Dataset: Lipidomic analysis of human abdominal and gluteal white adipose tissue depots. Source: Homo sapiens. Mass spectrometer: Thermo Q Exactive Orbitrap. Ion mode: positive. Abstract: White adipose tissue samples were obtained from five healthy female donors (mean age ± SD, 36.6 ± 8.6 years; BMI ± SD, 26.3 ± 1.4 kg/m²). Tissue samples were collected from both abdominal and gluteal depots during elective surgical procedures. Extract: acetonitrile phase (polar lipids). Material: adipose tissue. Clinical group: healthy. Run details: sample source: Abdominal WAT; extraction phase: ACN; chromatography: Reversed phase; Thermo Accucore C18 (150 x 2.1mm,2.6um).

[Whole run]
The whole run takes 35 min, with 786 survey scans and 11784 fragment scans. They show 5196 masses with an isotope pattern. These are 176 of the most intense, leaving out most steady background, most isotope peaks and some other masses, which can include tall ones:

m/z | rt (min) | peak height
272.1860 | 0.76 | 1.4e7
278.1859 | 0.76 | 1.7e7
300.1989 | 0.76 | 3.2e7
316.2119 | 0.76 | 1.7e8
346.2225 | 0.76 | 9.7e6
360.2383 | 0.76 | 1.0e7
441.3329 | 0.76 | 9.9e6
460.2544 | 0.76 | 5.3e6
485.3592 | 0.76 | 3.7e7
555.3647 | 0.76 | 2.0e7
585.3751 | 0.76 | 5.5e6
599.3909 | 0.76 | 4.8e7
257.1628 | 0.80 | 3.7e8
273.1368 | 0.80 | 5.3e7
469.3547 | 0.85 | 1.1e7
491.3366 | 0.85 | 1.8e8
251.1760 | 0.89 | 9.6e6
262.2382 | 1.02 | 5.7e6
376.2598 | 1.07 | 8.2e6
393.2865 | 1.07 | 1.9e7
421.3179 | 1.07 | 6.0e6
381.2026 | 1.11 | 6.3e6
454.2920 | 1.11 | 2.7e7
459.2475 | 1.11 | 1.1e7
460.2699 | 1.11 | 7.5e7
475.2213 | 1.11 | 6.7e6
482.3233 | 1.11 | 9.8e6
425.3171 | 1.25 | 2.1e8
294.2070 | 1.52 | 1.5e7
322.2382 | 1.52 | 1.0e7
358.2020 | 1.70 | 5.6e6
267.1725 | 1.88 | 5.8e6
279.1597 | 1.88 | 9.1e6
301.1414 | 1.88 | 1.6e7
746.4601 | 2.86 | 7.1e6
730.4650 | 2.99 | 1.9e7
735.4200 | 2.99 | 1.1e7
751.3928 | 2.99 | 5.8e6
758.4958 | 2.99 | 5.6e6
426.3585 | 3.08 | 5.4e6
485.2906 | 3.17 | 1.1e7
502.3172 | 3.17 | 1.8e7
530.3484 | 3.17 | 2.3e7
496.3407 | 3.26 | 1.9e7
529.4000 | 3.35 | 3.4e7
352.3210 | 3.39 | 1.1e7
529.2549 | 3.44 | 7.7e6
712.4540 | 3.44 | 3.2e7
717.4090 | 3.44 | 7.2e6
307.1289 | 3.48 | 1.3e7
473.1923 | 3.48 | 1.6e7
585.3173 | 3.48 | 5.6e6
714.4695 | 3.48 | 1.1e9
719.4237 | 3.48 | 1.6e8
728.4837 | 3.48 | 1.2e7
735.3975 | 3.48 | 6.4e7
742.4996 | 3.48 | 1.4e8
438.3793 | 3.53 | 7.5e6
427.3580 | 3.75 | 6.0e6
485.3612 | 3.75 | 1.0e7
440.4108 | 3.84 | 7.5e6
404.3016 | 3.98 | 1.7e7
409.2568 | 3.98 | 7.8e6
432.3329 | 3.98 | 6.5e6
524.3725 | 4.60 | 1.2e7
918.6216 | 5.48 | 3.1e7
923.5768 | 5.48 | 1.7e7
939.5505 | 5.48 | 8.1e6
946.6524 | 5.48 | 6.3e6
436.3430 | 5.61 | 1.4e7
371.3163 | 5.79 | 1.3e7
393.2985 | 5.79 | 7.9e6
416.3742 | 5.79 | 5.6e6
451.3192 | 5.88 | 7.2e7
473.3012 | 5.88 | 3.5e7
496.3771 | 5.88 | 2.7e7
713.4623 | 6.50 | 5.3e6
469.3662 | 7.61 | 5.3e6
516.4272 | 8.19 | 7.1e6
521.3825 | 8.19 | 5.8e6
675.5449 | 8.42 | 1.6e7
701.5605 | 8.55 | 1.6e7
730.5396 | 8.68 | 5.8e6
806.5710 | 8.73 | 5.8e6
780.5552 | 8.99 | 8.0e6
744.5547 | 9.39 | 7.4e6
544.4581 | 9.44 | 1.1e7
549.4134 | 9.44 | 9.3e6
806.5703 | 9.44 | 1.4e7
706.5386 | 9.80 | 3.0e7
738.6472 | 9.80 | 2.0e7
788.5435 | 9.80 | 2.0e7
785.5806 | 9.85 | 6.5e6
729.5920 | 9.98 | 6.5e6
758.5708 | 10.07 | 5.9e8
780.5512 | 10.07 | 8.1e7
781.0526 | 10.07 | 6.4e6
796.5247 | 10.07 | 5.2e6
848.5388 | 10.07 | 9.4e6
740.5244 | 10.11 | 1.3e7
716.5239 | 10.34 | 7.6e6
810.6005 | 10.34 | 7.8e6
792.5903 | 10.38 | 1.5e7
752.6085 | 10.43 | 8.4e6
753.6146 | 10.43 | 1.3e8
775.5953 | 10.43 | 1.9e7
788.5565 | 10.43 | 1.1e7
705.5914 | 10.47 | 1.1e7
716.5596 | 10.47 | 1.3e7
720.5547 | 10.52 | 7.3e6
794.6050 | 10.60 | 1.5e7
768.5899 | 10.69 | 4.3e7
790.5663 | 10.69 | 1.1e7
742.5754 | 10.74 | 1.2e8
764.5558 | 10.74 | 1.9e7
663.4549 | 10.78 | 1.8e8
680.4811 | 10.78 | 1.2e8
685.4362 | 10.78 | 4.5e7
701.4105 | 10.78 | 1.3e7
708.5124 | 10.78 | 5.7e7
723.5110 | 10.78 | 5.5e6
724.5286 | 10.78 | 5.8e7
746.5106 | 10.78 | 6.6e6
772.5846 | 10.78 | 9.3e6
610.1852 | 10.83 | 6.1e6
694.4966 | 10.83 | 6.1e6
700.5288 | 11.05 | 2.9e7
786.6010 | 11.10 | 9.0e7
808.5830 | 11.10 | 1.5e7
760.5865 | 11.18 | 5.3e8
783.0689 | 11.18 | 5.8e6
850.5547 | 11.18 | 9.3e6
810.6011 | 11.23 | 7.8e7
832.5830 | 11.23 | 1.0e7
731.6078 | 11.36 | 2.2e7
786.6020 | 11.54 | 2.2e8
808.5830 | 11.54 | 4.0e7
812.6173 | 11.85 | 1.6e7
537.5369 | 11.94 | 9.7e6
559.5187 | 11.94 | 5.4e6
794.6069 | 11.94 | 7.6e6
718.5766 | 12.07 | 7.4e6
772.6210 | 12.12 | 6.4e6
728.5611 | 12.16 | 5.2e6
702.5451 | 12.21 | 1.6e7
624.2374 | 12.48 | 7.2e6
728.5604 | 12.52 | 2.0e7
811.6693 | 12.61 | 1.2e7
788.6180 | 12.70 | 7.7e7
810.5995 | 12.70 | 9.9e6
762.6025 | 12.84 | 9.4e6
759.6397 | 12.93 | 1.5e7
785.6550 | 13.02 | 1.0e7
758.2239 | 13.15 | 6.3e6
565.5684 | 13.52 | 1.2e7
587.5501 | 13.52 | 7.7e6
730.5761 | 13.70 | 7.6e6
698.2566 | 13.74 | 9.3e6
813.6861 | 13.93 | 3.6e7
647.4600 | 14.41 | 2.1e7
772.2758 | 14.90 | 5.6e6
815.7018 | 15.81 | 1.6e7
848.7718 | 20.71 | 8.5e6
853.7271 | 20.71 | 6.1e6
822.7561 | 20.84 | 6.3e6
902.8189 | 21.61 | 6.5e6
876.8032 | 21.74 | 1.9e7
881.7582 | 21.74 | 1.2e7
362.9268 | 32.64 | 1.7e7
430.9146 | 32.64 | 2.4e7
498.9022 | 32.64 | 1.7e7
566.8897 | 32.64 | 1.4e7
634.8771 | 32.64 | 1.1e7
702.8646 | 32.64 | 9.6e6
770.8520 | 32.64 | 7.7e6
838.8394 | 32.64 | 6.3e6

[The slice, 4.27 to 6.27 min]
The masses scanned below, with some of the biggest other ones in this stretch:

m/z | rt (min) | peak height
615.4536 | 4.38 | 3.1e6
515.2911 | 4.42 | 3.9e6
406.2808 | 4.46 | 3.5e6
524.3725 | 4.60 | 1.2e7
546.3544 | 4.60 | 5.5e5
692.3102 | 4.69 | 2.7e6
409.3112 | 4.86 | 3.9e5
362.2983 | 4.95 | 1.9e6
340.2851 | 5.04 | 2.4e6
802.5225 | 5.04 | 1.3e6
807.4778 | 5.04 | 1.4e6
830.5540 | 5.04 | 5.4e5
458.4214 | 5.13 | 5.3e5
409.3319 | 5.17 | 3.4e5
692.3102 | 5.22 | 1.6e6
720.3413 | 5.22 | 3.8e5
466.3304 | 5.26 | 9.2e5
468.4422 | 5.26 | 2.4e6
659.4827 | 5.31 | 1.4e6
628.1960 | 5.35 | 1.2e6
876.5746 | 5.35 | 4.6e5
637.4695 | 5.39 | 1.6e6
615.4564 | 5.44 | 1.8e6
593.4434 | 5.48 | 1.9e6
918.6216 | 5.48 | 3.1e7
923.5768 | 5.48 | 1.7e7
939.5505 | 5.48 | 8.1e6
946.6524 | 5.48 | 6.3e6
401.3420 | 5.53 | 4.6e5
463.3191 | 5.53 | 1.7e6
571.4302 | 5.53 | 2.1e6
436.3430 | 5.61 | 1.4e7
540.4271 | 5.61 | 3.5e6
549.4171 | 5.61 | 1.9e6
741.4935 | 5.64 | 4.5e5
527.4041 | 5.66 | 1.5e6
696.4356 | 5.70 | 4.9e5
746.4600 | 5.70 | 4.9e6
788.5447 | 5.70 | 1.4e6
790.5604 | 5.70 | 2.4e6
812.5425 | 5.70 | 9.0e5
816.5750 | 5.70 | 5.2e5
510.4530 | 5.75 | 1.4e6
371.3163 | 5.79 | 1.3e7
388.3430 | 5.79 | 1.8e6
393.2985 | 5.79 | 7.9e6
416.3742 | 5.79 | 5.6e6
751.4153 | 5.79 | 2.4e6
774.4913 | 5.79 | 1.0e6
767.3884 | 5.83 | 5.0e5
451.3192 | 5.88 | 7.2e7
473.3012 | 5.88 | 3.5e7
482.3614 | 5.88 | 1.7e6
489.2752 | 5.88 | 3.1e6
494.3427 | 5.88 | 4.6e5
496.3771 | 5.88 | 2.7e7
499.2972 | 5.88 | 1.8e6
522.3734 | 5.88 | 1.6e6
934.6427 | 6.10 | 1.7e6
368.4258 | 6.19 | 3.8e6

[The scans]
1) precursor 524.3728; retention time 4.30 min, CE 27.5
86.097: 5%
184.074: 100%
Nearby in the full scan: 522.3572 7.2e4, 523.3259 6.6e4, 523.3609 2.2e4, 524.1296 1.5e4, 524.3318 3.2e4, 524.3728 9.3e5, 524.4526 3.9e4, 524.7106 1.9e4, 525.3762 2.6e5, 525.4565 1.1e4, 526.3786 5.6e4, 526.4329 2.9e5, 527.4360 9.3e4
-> [M+H]+ of LPC 18:0, C26H54NO7P (rule-based lipid annotation).
Peak assignments: 184.074 C5H15NO4P+; 86.097 C5H12N+

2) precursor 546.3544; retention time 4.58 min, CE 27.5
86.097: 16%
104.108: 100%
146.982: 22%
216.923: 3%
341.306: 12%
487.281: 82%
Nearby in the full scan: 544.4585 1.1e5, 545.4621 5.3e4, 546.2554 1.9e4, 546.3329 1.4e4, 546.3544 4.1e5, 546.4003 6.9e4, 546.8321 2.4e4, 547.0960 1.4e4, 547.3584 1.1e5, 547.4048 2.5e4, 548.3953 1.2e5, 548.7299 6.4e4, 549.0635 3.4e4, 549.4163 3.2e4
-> This mass peaks at the same time as that of scan 1, and together they fit one molecule, C26H54NO7P, as [M+H]+ there and [M+Na]+ here. That would make the ion C26H54NNaO7P+.
Peak assignments: 487.281 C23H45NaO7P+; 341.306 C21H41O3+; 146.982 C2H5NaO4P+; 104.108 C5H14NO+; 86.097 C5H12N+

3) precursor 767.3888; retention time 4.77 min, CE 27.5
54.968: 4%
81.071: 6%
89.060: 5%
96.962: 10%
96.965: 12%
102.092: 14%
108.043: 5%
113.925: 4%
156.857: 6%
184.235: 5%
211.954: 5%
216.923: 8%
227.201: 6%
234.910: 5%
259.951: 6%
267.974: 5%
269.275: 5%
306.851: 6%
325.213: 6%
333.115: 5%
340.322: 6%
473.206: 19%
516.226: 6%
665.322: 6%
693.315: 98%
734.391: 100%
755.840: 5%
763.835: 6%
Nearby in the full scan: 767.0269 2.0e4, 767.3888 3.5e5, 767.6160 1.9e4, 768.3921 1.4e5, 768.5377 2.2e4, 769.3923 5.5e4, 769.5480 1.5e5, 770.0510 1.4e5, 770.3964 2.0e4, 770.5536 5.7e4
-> Small ions: 102.092 C5H12NO+, 89.060 C4H9O2+. No formula scored well. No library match.

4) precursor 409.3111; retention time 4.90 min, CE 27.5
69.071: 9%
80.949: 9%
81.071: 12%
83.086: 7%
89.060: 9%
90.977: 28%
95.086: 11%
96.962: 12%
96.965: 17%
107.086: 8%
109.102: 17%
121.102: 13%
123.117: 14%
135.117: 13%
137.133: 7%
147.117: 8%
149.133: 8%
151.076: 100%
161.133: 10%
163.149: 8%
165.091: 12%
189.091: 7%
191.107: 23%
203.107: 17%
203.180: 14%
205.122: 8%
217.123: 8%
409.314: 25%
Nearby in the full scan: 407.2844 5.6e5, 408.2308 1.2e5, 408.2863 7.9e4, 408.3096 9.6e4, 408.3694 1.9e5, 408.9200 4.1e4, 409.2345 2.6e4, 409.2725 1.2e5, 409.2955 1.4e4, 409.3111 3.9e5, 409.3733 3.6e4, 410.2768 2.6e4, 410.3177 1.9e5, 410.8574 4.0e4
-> Ion formula C28H41O2+; adduct and structure open. (p = 0.99). Likely class: Prenol lipids.
Peak assignments: 409.314 C28H41O2+ (precursor); 217.123 C14H17O2+; 205.122 C13H17O2+; 203.180 C15H23+; 203.107 C13H15O2+; 191.107 C12H15O2+; 189.091 C12H13O2+; 165.091 C10H13O2+; 163.149 C12H19+; 161.133 C12H17+; 151.076 C9H11O2+; 149.133 C11H17+; 147.117 C11H15+; 137.133 C10H17+; 135.117 C10H15+; 123.117 C9H15+; 121.102 C9H13+; 109.102 C8H13+; 107.086 C8H11+; 95.086 C7H11+; 83.086 C6H11+; 81.071 C6H9+; 69.071 C5H9+
Chance of each structure for C28H42O3 [M+H-H2O]+: 13'-Hydroxy-gamma-tocotrienol, CC(=CCCC(C)=CCCC(C)=CCCC1(C)CCc2cc(O)c(C)c(C)c2O1)CO (0.12); other (0.88)

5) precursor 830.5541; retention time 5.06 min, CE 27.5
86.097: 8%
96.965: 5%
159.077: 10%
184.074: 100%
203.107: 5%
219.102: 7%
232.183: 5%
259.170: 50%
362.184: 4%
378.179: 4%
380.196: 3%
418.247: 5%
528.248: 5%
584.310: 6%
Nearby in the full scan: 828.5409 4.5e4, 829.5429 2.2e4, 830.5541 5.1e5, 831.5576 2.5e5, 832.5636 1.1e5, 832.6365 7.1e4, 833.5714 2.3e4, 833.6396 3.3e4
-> Small ions: 159.077 C6H11N2O3+, 86.097 C5H12N+. No formula scored well. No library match.

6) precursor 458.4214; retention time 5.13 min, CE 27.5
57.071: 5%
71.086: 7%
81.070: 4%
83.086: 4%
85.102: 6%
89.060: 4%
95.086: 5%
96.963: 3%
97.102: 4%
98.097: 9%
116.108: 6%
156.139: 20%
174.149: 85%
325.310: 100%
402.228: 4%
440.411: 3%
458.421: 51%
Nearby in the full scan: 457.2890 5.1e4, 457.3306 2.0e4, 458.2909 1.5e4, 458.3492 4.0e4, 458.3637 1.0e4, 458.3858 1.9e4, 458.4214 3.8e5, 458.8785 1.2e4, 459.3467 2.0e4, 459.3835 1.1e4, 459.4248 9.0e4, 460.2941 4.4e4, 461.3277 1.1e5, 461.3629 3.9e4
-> Ion formula C27H56NO4+; adduct and structure open. (p = 0.98). Likely class: Fatty Acyls.
Peak assignments: 458.421 C27H56NO4+ (precursor); 325.310 C21H41O2+; 174.149 C9H20NO2+; 156.139 C9H18NO+; 116.108 C6H14NO+; 98.097 C6H12N+; 97.102 C7H13+; 95.086 C7H11+; 85.102 C6H13+; 81.070 C6H9+; 71.086 C5H11+; 57.071 C4H9+

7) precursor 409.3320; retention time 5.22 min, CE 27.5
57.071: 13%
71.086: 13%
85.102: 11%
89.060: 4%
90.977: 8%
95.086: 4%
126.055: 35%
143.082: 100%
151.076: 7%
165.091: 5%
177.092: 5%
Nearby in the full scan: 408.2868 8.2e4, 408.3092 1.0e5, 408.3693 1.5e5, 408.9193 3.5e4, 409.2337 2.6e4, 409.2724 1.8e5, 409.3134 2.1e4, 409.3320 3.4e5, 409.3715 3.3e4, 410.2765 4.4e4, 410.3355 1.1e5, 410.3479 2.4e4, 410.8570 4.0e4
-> Small ions: 143.082 C6H11N2O2+, 126.055 C6H8NO2+, 85.102 C6H13+, 71.086 C5H11+. No formula scored well. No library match. The spectrum may be mixed.

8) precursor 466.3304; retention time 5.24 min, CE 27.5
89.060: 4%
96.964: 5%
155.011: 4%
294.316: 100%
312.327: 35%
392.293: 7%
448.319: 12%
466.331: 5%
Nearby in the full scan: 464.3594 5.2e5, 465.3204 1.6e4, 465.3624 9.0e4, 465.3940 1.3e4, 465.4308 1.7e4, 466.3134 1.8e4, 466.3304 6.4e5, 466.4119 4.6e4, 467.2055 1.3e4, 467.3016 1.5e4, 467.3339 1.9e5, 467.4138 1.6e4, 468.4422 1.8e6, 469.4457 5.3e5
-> Likely formula C23H48NO6P ([M+H]+, ion C23H49NO6P+). (p = 0.96). Likely class: Glycerophospholipids.
Peak assignments: 466.331 C23H49NO6P+ (precursor); 448.319 C23H47NO5P+; 392.293 C20H43NO4P+; 312.327 C20H42NO+; 294.316 C20H40N+; 155.011 C3H8O5P+

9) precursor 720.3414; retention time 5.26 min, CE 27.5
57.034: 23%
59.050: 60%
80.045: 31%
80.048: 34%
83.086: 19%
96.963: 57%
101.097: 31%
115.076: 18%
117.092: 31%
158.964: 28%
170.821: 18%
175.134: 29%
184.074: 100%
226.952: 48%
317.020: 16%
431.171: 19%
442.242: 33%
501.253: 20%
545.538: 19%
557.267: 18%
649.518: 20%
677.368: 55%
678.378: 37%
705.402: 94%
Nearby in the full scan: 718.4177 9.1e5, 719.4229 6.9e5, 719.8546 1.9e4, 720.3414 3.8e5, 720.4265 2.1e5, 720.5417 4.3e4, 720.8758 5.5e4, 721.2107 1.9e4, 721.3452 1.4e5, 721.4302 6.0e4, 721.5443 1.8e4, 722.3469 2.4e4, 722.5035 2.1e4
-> Small ions: 117.092 C6H13O2+, 115.076 C6H11O2+, 101.097 C6H13O+, 83.086 C6H11+. No formula scored well. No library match.

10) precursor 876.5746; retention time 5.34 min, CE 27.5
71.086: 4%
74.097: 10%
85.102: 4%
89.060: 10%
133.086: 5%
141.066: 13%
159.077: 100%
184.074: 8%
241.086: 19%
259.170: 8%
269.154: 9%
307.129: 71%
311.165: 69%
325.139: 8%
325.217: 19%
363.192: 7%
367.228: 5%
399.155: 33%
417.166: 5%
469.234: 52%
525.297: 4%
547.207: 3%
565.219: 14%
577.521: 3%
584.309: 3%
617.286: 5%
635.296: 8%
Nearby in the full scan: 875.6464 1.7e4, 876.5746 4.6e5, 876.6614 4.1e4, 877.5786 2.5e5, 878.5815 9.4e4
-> Small ions: 159.077 C6H11N2O3+, 141.066 C6H9N2O2+, 133.086 C6H13O3+, 89.060 C4H9O2+. No formula scored well. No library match.

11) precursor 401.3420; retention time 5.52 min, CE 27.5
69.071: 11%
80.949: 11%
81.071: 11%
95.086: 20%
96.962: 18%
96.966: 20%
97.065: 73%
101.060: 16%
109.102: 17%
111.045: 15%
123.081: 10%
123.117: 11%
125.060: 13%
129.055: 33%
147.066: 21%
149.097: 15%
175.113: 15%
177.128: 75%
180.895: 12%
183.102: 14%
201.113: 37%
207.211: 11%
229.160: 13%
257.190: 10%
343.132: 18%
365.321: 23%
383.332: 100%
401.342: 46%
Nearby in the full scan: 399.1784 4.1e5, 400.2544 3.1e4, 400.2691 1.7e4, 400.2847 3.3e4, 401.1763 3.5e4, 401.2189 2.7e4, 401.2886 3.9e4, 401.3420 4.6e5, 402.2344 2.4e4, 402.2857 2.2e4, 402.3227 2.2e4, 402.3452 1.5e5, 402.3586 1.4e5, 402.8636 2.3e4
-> Ion formula C27H45O2+; adduct and structure open. (p = 1.00). Likely class: Steroids and steroid derivatives.
Peak assignments: 401.342 C27H45O2+ (precursor); 383.332 C27H43O+; 365.321 C27H41+; 257.190 C18H25O+; 229.160 C16H21O+; 207.211 C15H27+; 177.128 C12H17O+; 175.113 C12H15O+; 149.097 C10H13O+; 125.060 C7H9O2+; 123.117 C9H15+; 123.081 C8H11O+; 111.045 C6H7O2+; 109.102 C8H13+; 101.060 C5H9O2+; 97.065 C6H9O+; 95.086 C7H11+; 81.071 C6H9+; 69.071 C5H9+

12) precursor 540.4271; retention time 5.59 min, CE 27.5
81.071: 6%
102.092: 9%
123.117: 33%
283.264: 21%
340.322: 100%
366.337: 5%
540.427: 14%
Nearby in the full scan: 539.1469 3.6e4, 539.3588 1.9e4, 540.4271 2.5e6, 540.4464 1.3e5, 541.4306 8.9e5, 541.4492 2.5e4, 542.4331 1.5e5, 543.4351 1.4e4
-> Ion formula C31H58NO6+; adduct and structure open. (p = 0.99). Likely class: Fatty Acyls.
Peak assignments: 540.427 C31H58NO6+ (precursor); 366.337 C23H44NO2+; 340.322 C21H42NO2+; 283.264 C18H35O2+; 123.117 C9H15+; 102.092 C5H12NO+; 81.071 C6H9+

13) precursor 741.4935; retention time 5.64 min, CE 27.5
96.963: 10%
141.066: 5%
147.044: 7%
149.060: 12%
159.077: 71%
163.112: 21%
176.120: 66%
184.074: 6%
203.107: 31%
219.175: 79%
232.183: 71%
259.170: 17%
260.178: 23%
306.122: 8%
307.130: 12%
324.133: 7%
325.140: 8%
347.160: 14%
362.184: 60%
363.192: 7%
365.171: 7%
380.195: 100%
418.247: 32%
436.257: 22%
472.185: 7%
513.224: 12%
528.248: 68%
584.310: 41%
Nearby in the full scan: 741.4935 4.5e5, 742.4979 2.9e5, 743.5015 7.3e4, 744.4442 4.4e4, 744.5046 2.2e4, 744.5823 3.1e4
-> Small ions: 163.112 C11H15O+, 159.077 C6H11N2O3+, 141.066 C6H9N2O2+. No formula scored well. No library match.

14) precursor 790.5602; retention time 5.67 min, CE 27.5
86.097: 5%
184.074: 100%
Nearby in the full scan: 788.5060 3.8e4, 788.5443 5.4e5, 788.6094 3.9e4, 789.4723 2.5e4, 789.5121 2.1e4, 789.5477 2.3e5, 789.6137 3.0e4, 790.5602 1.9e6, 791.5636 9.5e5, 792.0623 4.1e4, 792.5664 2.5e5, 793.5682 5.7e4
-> Ion formula C42H81NO10P+; adduct and structure open. (p = 0.99). Likely class: Glycerophospholipids.
Peak assignments: 184.074 C5H15NO4P+; 86.097 C5H12N+

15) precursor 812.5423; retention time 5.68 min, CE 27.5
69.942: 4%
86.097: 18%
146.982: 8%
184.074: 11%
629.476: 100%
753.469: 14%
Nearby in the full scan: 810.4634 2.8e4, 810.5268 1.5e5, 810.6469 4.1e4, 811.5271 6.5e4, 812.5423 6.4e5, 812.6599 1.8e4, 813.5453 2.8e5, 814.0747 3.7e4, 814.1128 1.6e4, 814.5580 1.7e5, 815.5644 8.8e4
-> Ion formula C42H80NNaO10P+; adduct and structure open. (p = 0.97). Likely class: Glycerophospholipids. This ion alone may not settle the call.
Peak assignments: 753.469 C39H71NaO10P+; 146.982 C2H5NaO4P+; 86.097 C5H12N+

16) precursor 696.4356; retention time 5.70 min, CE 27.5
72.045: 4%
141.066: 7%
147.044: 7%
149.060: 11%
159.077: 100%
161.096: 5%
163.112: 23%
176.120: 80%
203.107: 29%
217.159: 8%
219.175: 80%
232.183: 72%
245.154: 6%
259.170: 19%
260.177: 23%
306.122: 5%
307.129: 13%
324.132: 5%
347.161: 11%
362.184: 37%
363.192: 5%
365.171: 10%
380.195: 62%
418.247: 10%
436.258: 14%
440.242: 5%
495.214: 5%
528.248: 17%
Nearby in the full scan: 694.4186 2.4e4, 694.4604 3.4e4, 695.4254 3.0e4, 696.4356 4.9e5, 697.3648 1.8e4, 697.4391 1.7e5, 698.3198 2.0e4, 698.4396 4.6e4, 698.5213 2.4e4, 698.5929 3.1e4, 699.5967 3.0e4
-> Small ions: 163.112 C11H15O+, 159.077 C6H11N2O3+, 141.066 C6H9N2O2+. No formula scored well. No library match.

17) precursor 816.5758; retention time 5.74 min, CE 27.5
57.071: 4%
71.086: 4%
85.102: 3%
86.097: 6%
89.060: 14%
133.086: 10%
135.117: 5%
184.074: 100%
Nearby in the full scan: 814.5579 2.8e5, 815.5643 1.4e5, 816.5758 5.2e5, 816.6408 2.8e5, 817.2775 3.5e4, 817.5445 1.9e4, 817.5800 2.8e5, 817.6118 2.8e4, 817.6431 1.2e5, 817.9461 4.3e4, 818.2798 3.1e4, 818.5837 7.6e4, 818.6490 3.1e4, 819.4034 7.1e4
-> Best ion formula, uncertain: C44H83NO10P+. The call may need more than this one scan. (p = 0.61).
Peak assignments: 184.074 C5H15NO4P+; 135.117 C10H15+; 86.097 C5H12N+; 71.086 C5H11+

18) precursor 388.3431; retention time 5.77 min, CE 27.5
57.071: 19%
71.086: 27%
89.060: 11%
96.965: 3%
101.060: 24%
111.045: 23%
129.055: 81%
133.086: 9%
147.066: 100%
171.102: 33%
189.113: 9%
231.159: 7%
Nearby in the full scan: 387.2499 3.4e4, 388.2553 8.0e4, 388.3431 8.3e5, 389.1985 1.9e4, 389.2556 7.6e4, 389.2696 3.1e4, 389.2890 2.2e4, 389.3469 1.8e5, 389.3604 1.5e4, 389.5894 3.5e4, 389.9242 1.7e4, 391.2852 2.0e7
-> Ion formula C22H46NO4+; adduct and structure open. (p = 1.00). Likely class: Fatty Acyls.
Peak assignments: 231.159 C12H23O4+; 189.113 C9H17O4+; 171.102 C9H15O3+; 147.066 C6H11O4+; 129.055 C6H9O3+; 111.045 C6H7O2+; 101.060 C5H9O2+; 71.086 C5H11+; 57.071 C4H9+

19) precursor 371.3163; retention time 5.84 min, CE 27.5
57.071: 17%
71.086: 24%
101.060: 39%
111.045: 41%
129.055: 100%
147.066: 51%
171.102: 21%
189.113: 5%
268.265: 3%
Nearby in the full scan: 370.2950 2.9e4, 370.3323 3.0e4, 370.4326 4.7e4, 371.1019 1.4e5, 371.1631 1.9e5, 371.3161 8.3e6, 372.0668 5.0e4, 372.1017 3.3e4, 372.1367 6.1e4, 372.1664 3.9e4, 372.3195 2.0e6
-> Appears at about the same time as scan 18, and together they fit one molecule, C22H42O4, as [M+NH4]+ there and [M+H]+ here. Level 2: Di(2-ethylhexyl) adipate | C22H42O4 | [M+H]+ | CCCCC(CC)COC(=O)CCCCC(=O)OCC(CC)CCCC. (Lipids and lipid-like molecules / Fatty Acyls).
Peak assignments: 147.066 C6H11O4+; 129.055 C6H9O3+; 111.045 C6H7O2+; 101.060 C5H9O2+; 71.086 C5H11+; 57.071 C4H9+

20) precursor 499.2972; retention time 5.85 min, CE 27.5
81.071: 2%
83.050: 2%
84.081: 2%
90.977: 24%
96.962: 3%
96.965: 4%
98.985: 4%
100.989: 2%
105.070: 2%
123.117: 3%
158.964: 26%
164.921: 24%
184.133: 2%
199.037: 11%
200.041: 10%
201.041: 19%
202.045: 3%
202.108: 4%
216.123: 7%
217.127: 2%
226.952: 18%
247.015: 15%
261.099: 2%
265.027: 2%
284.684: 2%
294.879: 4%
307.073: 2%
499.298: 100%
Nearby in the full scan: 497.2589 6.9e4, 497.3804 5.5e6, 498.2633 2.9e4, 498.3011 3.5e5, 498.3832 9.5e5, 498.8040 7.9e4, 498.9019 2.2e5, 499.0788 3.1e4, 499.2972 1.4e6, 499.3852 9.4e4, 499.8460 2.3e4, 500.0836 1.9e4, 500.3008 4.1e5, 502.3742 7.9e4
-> Small ions: 123.117 C9H15+, 105.070 C8H9+, 84.081 C5H10N+, 81.071 C6H9+. No formula scored well. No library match.

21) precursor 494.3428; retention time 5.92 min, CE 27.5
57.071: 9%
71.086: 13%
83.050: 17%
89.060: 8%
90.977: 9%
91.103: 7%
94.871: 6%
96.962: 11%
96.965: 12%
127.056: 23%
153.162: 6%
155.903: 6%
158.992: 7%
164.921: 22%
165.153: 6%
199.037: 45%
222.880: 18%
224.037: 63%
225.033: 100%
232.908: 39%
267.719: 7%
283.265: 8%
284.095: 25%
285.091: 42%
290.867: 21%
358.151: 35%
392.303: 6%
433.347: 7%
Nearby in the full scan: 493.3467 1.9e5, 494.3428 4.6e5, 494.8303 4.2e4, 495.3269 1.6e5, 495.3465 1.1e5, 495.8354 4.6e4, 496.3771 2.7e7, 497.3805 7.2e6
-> Small ions: 89.060 C4H9O2+, 71.086 C5H11+. No formula scored well. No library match.

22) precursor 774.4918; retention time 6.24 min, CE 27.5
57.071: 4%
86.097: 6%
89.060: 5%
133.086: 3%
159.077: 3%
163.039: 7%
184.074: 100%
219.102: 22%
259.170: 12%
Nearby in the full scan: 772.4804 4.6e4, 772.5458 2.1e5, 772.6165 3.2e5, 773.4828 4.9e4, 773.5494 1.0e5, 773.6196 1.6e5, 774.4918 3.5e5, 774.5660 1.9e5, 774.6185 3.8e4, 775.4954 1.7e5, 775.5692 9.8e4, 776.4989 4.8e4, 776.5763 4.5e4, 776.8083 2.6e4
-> Formula C40H72NO11P ([M+H]+), rings plus double bonds: 6. No structure assigned.
Peak assignments: 259.170 C17H23O2+; 219.102 C13H15O3+; 184.074 C5H15NO4P+; 163.039 C9H7O3+; 86.097 C5H12N+; 57.071 C4H9+

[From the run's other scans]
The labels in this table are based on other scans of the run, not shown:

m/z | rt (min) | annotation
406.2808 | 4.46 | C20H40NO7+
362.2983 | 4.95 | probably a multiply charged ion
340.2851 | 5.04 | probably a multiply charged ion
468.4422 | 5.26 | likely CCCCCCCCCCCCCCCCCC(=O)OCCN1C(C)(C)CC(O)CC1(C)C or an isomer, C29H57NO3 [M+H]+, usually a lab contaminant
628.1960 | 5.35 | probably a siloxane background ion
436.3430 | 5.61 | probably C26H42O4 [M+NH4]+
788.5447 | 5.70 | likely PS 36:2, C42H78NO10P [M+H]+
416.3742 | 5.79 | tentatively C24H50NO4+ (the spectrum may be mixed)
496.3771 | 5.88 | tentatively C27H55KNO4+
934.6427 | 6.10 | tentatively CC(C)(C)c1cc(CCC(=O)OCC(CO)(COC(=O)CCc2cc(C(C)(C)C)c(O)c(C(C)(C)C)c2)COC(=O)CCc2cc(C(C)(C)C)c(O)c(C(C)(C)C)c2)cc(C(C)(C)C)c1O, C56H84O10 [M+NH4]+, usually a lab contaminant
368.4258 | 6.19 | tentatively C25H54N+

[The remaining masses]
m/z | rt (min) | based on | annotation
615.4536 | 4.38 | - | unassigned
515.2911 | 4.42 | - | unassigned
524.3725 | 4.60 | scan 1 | LPC 18:0, C26H54NO7P [M+H]+
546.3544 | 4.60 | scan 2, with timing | probably [M+Na]+ of the molecule that gives 524.3725 (LPC 18:0)
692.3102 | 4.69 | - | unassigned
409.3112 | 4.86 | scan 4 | C28H41O2+
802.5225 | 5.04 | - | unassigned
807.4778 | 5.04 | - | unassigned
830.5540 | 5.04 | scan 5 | unassigned
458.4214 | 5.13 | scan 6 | C27H56NO4+
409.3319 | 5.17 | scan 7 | unassigned
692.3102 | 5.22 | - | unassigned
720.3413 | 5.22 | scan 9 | unassigned
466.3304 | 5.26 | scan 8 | probably C23H48NO6P [M+H]+
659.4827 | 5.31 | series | likely a PEG-type polymer or detergent, one of a series with steps of C2H4O
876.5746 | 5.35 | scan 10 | unassigned
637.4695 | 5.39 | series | likely a PEG-type polymer or detergent, one of a series with steps of C2H4O
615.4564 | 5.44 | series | likely a PEG-type polymer or detergent, one of a series with steps of C2H4O
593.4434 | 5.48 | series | likely a PEG-type polymer or detergent, one of a series with steps of C2H4O
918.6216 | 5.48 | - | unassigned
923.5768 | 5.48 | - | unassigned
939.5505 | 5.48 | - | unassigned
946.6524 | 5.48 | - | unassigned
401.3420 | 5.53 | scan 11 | C27H45O2+
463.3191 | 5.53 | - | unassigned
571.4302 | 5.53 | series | likely a PEG-type polymer or detergent, one of a series with steps of C2H4O
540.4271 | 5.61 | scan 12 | C31H58NO6+
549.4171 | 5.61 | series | likely a PEG-type polymer or detergent, one of a series with steps of C2H4O
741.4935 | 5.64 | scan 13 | unassigned
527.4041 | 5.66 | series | likely a PEG-type polymer or detergent, one of a series with steps of C2H4O
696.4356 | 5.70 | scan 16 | unassigned
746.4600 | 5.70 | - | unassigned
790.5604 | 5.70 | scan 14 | C42H81NO10P+
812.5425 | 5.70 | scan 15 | probably C42H80NNaO10P+
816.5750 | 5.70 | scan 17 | tentatively C44H83NO10P+
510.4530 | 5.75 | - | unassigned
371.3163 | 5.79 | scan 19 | putatively Di(2-ethylhexyl) adipate, C22H42O4 [M+H]+, usually a lab contaminant
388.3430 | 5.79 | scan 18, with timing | probably [M+NH4]+ of the molecule that gives 371.3163 (putatively Di(2-ethylhexyl) adipate), usually a lab contaminant
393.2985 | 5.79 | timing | probably [M+Na]+ of the molecule that gives 371.3163 (putatively Di(2-ethylhexyl) adipate), usually a lab contaminant
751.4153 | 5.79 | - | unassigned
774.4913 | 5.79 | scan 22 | probably C40H72NO11P [M+H]+
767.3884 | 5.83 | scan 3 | unassigned
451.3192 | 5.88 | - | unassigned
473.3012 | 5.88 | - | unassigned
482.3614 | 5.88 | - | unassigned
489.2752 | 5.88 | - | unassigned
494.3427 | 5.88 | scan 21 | unassigned
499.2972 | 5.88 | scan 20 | unassigned
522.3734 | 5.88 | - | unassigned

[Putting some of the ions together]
- At 4.60 min, 2 masses probably come from one molecule, LPC 18:0 (C26H54NO7P): 524.3725 [M+H]+ and 546.3544 [M+Na]+.
- At 5.79 min, 3 masses probably come from one molecule, putatively Di(2-ethylhexyl) adipate (C22H42O4), usually a lab contaminant: 371.3163 [M+H]+, 393.2985 [M+Na]+ and 388.3430 [M+NH4]+.